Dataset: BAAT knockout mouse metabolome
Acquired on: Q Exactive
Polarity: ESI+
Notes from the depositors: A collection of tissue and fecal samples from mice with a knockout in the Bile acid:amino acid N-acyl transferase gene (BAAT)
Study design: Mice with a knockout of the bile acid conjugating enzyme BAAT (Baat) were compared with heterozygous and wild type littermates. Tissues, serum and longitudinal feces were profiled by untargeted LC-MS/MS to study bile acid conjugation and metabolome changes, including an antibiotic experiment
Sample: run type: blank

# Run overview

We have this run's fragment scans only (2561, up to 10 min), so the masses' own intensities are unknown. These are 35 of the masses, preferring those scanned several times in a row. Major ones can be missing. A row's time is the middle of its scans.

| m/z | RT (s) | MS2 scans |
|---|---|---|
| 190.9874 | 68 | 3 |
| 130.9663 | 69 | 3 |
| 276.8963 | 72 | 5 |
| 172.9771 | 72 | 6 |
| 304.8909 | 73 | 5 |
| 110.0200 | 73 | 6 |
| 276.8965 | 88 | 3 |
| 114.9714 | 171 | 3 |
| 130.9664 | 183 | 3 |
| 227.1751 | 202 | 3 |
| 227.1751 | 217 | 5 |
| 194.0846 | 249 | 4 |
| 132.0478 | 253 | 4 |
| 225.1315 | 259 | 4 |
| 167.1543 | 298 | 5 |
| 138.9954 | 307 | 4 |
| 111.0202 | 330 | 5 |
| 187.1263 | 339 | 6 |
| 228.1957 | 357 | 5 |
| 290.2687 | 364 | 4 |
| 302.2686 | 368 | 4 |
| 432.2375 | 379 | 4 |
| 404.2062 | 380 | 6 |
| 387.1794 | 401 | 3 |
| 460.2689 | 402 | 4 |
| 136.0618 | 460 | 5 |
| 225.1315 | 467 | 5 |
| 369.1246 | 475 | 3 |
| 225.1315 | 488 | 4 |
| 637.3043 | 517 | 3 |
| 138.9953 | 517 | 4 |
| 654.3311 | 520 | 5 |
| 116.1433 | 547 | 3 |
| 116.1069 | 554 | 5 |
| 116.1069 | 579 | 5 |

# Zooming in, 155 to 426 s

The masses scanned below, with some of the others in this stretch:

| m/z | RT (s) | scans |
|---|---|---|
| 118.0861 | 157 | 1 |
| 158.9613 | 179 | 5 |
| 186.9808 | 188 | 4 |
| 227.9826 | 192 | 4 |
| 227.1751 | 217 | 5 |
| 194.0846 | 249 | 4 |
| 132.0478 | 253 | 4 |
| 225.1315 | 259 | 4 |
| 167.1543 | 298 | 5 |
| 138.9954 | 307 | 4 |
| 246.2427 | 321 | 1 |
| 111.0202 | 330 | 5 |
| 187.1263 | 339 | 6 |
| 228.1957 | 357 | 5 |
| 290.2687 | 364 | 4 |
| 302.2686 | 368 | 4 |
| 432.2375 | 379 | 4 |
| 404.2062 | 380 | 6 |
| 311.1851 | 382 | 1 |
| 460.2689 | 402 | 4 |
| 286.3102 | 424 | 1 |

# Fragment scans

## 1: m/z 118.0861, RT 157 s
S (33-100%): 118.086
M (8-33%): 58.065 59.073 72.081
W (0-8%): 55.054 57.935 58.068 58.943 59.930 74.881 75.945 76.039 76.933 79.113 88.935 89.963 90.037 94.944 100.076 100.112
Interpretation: Ion formula C5H12NO2+; adduct and structure open. (p = 1.00).
Peaks: m/z 55.054 C4H7+ (loss of CH5NO2) | m/z 58.065 C3H8N+ (loss of C2H4O2) | m/z 72.081 C4H10N+ (loss of CH2O2) | m/z 76.039 C2H6NO2+ (loss of C3H6) | m/z 100.076 C5H10NO+ (loss of H2O) | m/z 118.086 C5H12NO2+ precursor

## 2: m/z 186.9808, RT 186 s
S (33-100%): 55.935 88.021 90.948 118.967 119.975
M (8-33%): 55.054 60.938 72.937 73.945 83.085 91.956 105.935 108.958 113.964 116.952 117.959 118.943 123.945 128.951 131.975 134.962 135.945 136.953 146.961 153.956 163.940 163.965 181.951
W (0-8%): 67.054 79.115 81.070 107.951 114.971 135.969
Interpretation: Likely inorganic or metal-containing ion. (p = 0.80)

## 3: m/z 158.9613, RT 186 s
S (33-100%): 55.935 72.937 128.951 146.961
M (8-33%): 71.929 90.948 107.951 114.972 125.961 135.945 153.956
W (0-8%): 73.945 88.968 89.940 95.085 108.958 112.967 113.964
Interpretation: Likely salt cluster ion. (p = 0.80)

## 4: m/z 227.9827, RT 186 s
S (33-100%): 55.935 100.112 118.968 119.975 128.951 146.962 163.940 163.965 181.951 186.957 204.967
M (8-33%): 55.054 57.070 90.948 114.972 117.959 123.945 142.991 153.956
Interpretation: Likely inorganic or metal-containing ion. (p = 0.80)

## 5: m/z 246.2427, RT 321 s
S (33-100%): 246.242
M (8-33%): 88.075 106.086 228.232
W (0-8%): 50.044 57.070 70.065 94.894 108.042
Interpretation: Ion formula C14H32NO2+; adduct and structure open. (p = 1.00).
Peaks: m/z 57.070 C4H9+ | m/z 228.232 C14H30NO+ (loss of H2O) | m/z 246.242 C14H32NO2+ precursor

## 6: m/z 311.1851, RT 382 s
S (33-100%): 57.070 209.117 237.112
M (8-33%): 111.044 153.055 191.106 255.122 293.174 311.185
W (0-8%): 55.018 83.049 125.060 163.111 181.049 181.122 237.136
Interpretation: Ion formula C17H27O5+; adduct and structure open. (p = 0.99).
Peaks: m/z 57.070 C4H9+ | m/z 83.049 C5H7O+ | m/z 111.044 C6H7O2+ | m/z 125.060 C7H9O2+ | m/z 153.055 C8H9O3+ | m/z 181.049 C9H9O4+ | m/z 181.122 C11H17O2+ | m/z 191.106 C12H15O2+ | m/z 209.117 C12H17O3+ | m/z 237.112 C13H17O4+ (loss of C4H10O) | m/z 255.122 C13H19O5+ (loss of C4H8) | m/z 293.174 C17H25O4+ (loss of H2O) | m/z 311.185 C17H27O5+ precursor

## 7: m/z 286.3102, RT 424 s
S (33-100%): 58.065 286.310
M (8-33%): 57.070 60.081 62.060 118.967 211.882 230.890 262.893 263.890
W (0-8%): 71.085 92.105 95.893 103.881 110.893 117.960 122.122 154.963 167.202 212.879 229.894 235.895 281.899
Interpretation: Ion formula C18H40NO+; adduct and structure open. (p = 0.95).
Peaks: m/z 57.070 C4H9+ | m/z 58.065 C3H8N+ | m/z 60.081 C3H10N+ | m/z 62.060 C2H8NO+ | m/z 71.085 C5H11+ | m/z 286.310 C18H40NO+ precursor

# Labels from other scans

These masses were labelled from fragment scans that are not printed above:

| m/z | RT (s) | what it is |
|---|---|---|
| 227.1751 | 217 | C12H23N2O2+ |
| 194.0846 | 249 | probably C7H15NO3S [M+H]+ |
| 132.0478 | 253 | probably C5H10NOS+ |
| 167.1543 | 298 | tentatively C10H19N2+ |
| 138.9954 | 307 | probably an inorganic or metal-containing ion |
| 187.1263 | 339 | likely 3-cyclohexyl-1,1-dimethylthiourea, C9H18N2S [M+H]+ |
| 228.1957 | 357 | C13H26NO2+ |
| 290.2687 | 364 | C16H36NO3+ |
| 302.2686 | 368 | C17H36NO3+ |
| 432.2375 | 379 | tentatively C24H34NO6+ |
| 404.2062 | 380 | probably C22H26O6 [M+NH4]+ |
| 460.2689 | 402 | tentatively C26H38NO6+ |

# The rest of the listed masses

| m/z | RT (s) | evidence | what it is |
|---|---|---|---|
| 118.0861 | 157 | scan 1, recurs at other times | C5H12NO2+ (perhaps background, or a peak's tail) |
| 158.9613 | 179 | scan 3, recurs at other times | probably a salt cluster ion (perhaps background, or a peak's tail) |
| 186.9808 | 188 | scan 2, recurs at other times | probably an inorganic or metal-containing ion (perhaps background, or a peak's tail) |
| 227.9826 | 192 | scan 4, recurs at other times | probably an inorganic or metal-containing ion (perhaps background, or a peak's tail) |
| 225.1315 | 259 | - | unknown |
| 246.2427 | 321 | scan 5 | C14H32NO2+ |
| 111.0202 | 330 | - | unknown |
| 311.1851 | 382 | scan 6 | C17H27O5+ |
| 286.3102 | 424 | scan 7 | C18H40NO+ |